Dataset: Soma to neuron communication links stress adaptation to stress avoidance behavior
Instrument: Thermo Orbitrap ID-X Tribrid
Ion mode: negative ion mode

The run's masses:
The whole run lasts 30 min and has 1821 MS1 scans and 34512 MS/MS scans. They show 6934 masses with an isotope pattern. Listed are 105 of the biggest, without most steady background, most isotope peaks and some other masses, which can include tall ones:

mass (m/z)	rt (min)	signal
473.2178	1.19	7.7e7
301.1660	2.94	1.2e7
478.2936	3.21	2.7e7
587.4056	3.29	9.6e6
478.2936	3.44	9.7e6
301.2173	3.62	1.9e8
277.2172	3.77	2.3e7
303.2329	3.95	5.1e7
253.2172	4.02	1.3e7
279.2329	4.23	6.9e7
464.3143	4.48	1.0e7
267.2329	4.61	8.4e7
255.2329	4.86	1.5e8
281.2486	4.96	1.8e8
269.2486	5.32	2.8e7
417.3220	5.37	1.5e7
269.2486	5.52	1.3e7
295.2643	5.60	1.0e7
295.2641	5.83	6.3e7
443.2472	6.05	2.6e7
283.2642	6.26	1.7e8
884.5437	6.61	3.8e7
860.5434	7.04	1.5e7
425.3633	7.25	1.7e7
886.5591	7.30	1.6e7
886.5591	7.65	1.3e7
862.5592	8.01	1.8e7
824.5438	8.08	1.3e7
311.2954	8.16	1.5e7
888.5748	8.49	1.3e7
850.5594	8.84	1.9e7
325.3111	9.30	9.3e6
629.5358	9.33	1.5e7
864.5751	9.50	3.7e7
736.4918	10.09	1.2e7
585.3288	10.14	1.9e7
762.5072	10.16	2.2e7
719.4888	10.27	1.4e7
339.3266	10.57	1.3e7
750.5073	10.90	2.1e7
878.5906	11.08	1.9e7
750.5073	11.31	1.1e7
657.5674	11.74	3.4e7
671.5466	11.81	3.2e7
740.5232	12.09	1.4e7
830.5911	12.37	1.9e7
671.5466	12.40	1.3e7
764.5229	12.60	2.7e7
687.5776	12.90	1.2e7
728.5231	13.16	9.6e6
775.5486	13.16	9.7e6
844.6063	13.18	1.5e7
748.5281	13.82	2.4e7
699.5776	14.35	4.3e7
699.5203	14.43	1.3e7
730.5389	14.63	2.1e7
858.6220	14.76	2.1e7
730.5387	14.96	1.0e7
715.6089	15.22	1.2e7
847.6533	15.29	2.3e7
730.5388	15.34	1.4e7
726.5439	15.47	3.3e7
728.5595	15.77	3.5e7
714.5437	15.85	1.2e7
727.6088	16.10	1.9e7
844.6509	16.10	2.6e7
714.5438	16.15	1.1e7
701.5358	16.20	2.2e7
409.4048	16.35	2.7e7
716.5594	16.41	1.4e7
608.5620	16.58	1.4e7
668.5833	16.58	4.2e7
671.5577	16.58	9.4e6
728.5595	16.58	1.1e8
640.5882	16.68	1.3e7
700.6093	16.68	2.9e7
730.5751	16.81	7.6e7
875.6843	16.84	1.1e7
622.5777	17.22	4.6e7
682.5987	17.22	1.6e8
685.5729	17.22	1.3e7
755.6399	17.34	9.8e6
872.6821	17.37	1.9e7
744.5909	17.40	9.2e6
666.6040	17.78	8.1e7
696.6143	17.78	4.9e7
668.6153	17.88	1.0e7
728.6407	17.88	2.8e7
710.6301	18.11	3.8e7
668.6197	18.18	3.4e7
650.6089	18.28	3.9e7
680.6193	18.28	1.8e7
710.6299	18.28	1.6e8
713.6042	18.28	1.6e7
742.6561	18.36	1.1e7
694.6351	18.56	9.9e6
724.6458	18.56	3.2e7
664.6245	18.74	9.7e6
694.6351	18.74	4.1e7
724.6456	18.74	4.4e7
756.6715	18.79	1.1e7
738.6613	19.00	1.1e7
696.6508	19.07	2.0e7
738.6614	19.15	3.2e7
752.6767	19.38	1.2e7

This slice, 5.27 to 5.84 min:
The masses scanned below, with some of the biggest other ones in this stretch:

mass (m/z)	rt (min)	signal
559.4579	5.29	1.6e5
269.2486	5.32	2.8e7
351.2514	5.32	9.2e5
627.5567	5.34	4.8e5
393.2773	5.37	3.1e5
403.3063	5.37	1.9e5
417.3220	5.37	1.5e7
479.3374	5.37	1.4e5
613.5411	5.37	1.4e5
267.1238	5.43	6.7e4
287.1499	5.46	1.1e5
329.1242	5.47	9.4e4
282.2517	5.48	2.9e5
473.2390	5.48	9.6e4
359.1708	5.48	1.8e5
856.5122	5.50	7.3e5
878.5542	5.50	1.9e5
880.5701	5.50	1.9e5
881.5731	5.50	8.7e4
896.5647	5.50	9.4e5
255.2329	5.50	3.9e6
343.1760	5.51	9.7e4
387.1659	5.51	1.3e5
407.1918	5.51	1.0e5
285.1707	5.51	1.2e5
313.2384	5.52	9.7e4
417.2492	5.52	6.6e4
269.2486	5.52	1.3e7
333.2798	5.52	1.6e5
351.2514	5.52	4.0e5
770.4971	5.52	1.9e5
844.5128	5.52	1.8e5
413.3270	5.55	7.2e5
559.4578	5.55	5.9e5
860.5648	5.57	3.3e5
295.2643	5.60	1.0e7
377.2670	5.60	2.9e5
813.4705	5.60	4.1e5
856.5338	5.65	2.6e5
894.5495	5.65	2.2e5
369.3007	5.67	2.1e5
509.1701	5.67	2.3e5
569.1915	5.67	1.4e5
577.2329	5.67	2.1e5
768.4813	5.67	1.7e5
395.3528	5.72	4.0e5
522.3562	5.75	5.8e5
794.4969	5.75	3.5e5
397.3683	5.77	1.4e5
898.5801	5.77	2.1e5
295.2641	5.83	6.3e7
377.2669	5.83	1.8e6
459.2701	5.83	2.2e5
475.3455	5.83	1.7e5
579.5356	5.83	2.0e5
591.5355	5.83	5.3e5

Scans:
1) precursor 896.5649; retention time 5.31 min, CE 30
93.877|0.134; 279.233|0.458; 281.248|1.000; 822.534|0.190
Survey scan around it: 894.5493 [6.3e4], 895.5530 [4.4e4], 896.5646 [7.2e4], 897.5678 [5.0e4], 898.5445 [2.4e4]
Ion formula probably C48H83NO12P-. This scan alone may not settle the call.
Peaks: m/z 281.248 C18H33O2-; m/z 279.233 C18H31O2-

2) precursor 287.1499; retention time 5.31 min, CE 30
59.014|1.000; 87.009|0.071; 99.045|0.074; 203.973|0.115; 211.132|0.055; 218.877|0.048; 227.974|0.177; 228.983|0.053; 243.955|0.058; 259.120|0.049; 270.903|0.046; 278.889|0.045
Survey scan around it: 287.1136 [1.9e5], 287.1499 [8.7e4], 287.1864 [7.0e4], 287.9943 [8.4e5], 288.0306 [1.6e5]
Ion formula probably C14H23O6-. The spectrum may be mixed.
Peaks: m/z 259.120 C12H19O6- (C2H4 lost); m/z 99.045 C5H7O2- (C9H16O4 lost); m/z 87.009 C3H3O3-; m/z 59.014 C2H3O2-

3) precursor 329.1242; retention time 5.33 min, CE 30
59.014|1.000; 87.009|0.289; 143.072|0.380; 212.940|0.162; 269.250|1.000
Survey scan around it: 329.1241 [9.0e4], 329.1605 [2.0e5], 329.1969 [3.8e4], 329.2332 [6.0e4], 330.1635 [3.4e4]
Composition C15H21O8-; not identified further. This scan alone may not settle the call. The spectrum may be mixed.
Peaks: m/z 143.072 C7H11O3- (C8H10O5 lost); m/z 87.009 C3H3O3-; m/z 59.014 C2H3O2-

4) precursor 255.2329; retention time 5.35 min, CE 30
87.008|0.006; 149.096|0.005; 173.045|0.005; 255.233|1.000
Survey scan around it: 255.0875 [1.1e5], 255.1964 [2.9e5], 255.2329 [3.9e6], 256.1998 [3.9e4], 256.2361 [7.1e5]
Ion formula probably C16H31O2-. Possibly formed in the source.

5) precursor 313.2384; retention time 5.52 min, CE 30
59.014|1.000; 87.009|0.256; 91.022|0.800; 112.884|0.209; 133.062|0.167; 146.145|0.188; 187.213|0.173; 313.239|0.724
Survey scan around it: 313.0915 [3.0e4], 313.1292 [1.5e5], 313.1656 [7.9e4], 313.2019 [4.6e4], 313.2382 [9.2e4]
Composition C18H33O4-; not identified further. This scan alone may not settle the call. The spectrum may be mixed.

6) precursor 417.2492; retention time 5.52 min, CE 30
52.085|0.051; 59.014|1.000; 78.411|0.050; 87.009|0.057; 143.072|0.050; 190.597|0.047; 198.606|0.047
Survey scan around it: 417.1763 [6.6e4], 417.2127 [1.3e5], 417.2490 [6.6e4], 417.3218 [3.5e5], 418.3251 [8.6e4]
Composition C21H37O8-; not identified further. The spectrum may be mixed.
Peaks: m/z 87.009 C3H3O3-; m/z 59.014 C2H3O2-

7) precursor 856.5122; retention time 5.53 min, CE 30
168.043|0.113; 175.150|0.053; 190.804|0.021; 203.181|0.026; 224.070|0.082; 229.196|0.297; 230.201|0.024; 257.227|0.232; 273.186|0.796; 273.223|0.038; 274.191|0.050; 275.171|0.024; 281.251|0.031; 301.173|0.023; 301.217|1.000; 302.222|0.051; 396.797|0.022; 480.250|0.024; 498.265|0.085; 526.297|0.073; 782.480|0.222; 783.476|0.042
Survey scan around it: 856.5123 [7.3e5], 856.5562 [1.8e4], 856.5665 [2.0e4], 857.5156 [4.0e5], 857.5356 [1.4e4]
phosphatidylcholine; PC 18:5_20:5; C46H72NO8P; [M+CH3COO]-.
Peaks: m/z 301.217 C20H29O2-; m/z 273.186 C18H25O2-; m/z 257.227 C19H29-; m/z 229.196 C17H25-; m/z 168.043 C4H11NO4P-

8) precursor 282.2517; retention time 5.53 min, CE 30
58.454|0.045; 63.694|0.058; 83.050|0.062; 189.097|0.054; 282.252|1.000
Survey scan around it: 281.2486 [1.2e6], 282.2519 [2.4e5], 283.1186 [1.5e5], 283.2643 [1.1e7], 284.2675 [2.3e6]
Ion formula probably C18H33O2-. The selected precursor is its M+1 isotope peak.

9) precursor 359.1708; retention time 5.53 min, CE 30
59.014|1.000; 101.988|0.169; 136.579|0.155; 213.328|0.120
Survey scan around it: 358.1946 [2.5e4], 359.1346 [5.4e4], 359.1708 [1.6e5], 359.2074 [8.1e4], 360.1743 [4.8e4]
Composition C17H27O8-; not identified further. This scan alone may not settle the call. The spectrum may be mixed.
Peaks: m/z 59.014 C2H3O2-

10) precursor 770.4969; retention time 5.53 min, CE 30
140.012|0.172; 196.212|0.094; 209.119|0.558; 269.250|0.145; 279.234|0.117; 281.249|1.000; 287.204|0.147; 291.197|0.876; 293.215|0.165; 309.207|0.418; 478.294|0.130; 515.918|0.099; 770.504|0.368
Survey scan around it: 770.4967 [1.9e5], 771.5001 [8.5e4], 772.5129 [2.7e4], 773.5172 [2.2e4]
Ion formula probably C41H73NO10P-.
Peaks: m/z 770.504 C41H73NO10P- (precursor); m/z 478.294 C23H45NO7P-; m/z 309.207 C18H29O4-; m/z 293.215 C21H27N-•; m/z 291.197 C18H27O3-; m/z 281.249 C18H33O2-; m/z 279.234 C18H31O2-; m/z 209.119 C12H17O3-; m/z 140.012 C2H7NO4P-

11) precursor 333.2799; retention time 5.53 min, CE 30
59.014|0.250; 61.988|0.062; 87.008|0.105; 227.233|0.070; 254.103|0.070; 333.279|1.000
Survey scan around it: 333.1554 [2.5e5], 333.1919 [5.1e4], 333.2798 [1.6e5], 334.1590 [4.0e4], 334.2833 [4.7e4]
Unassigned. The spectrum may be mixed.

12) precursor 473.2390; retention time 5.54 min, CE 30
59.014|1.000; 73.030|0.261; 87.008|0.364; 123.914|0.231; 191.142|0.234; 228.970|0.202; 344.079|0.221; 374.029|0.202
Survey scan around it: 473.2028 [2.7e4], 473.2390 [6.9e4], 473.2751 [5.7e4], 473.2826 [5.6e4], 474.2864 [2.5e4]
Ion formula probably C23H37O10-. This scan alone may not settle the call. The spectrum may be mixed.
Peaks: m/z 87.008 C3H3O3-; m/z 73.030 C3H5O2-; m/z 59.014 C2H3O2-

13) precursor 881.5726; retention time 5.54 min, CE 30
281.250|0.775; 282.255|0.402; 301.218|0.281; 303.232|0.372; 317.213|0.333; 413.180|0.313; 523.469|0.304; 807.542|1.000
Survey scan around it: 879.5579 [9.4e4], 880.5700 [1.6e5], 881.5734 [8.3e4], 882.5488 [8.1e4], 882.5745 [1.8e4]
Likely the lipid PC 38:6;O (C46H80NO9P, [M+CH3COO]-). The selected precursor is its M+1 isotope peak.

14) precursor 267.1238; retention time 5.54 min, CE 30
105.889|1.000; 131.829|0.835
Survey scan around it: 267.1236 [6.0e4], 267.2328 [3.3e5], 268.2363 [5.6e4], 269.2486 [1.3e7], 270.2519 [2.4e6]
Ion formula probably C14H19O5-. Another ion of the same compound would help confirm this. The spectrum may be mixed.

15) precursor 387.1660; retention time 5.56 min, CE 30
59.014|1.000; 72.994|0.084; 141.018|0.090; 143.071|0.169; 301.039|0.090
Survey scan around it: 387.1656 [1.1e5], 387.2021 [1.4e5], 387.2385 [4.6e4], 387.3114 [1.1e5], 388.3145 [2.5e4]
Composition C18H27O9-; not identified further. This scan alone may not settle the call. The spectrum may be mixed.
Peaks: m/z 143.071 C7H11O3-; m/z 72.994 C2HO3-; m/z 59.014 C2H3O2-

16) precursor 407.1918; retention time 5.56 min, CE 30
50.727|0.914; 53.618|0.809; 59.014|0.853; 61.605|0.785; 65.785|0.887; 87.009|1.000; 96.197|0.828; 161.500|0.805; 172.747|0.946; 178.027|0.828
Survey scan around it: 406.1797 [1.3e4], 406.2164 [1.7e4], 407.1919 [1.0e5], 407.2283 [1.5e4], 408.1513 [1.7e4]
Ion formula probably C18H31O10-. Some main peaks are unassigned, so the spectrum may be mixed.

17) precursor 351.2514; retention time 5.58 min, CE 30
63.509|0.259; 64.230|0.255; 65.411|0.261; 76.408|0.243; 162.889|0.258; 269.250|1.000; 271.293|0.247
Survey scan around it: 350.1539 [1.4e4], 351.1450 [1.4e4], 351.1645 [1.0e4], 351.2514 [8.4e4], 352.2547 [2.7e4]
Ion formula probably C19H36NaO4-. Another ion of the same compound would help confirm this. Some main peaks are unassigned, so the spectrum may be mixed.

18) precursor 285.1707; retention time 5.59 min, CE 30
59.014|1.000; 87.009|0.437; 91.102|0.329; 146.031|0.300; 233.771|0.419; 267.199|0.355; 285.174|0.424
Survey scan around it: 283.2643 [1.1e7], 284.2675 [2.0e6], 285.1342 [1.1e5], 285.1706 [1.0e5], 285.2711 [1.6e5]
Composition C15H25O5-; not identified further. This scan alone may not settle the call. The spectrum may be mixed.
Peaks: m/z 285.174 C15H25O5- (precursor); m/z 87.009 C3H3O3- (C12H22O2 lost); m/z 59.014 C2H3O2-

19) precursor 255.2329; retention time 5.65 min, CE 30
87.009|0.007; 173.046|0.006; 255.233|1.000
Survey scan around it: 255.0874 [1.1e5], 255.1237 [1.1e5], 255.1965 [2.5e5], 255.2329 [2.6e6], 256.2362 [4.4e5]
Ion formula probably C16H31O2-. This scan alone may not settle the call.

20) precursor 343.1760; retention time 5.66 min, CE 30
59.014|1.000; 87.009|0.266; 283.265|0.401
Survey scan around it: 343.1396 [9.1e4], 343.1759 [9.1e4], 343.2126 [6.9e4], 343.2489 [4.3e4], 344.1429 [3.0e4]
Composition C17H27O7-; not identified further. This scan alone may not settle the call. The spectrum may be mixed.
Peaks: m/z 87.009 C3H3O3-; m/z 59.014 C2H3O2-

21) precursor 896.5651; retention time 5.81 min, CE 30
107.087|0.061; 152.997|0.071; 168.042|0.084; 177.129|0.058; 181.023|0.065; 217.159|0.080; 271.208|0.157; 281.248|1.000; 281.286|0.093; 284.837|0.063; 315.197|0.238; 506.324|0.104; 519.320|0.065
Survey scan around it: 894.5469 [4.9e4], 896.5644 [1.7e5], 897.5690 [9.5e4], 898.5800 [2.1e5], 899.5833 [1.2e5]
Likely formula C46H80NO10P ([M+CH3COO]-, ion C48H83NO12P-).
Peaks: m/z 506.324 C29H46O7-•; m/z 315.197 C20H27O3-; m/z 281.248 C18H33O2-; m/z 217.159 C15H21O-; m/z 177.129 C12H17O-; m/z 152.997 C3H6O5P-; m/z 107.087 C8H11-
Ranked candidates for C46H80NO10P [M+CH3COO]-: 0.14 CCCCCCCCC=CCCCCCCCC(=O)OCC(COP(=O)([O-])OCC[N+](C)(C)C)OC(=O)CCCC=CCC1C=CC(=O)C1C=CC(O)CCCCC; 0.07 CCCCCCC=CCCCCCCCCCC(=O)OC(COC(=O)CCCC=CCC1C=CC(=O)C1C=CC(O)CCCCC)COP(=O)([O-])OCC[N+](C)(C)C; 0.79 something else

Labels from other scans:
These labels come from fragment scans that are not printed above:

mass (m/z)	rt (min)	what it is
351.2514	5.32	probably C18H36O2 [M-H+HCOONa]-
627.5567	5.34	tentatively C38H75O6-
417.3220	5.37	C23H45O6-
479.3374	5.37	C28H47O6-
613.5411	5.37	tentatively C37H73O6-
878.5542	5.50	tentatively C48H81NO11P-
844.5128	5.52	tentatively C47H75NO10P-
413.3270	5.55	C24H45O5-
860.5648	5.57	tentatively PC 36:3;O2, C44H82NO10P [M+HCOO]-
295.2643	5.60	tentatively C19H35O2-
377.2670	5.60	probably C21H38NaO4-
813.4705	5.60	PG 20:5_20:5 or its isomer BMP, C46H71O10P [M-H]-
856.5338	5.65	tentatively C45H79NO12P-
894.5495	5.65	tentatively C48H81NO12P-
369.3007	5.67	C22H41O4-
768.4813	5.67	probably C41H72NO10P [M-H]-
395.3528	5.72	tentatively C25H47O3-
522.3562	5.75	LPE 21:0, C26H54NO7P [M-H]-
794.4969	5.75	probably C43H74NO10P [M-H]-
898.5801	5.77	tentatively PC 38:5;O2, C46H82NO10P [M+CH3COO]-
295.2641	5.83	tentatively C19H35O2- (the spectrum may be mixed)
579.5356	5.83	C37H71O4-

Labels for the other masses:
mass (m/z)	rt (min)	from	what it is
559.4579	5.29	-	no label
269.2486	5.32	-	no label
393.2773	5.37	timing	probably [M+Cl]- of the molecule that gives 417.3220 (C21H42O4)
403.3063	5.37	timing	probably [M+HCOO]- of the molecule that gives 417.3220 (C21H42O4)
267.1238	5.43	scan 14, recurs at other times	tentatively C14H19O5- (the spectrum may be mixed) (perhaps background, or a peak's tail)
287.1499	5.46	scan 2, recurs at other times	tentatively C14H23O6- (the spectrum may be mixed) (perhaps background, or a peak's tail)
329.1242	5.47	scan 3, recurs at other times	probably C15H21O8- (the spectrum may be mixed) (perhaps background, or a peak's tail)
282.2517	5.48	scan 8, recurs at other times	perhaps an isotope peak of C18H33O2- (perhaps background, or a peak's tail)
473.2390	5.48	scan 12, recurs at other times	tentatively C23H37O10- (the spectrum may be mixed) (perhaps background, or a peak's tail)
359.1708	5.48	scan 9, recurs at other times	probably C17H27O8- (the spectrum may be mixed) (perhaps background, or a peak's tail)
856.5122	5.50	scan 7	PC 18:5_20:5, C46H72NO8P [M+CH3COO]-
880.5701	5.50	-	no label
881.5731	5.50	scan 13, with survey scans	probably an isotope peak of 880.5701
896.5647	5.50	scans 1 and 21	probably C46H80NO10P [M+CH3COO]-
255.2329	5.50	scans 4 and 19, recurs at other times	tentatively C16H31O2- (perhaps background, or a peak's tail)
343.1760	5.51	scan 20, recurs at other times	probably C17H27O7- (the spectrum may be mixed) (perhaps background, or a peak's tail)
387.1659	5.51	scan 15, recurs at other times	probably C18H27O9- (the spectrum may be mixed) (perhaps background, or a peak's tail)
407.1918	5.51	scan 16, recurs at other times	tentatively C18H31O10- (the spectrum may be mixed) (perhaps background, or a peak's tail)
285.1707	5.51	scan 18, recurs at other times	probably C15H25O5- (the spectrum may be mixed) (perhaps background, or a peak's tail)
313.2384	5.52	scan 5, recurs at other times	probably C18H33O4- (the spectrum may be mixed) (perhaps background, or a peak's tail)
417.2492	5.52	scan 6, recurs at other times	C21H37O8- (the spectrum may be mixed) (perhaps background, or a peak's tail)
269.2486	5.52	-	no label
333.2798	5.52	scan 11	no label
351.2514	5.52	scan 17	tentatively C19H36NaO4- (the spectrum may be mixed)
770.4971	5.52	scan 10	tentatively C41H73NO10P-
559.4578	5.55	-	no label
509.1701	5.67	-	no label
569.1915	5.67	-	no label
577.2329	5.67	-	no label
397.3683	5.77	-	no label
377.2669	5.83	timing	probably [M-H+CH3COONa]- of the molecule that gives 295.2641 (tentatively C19H36O2)
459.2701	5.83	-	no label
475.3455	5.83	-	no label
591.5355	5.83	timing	probably [2M-H]- of the molecule that gives 295.2641 (tentatively C19H36O2)

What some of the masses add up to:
- At 5.37 min, 3 masses probably come from one molecule, C21H42O4: 417.3220 [M+CH3COO]-, 403.3063 [M+HCOO]- and 393.2773 [M+Cl]-.
- At 5.83 min, 3 masses probably come from one molecule, C19H36O2: 295.2641 [M-H]-, 377.2669 [M-H+CH3COONa]- and 591.5355 [2M-H]-.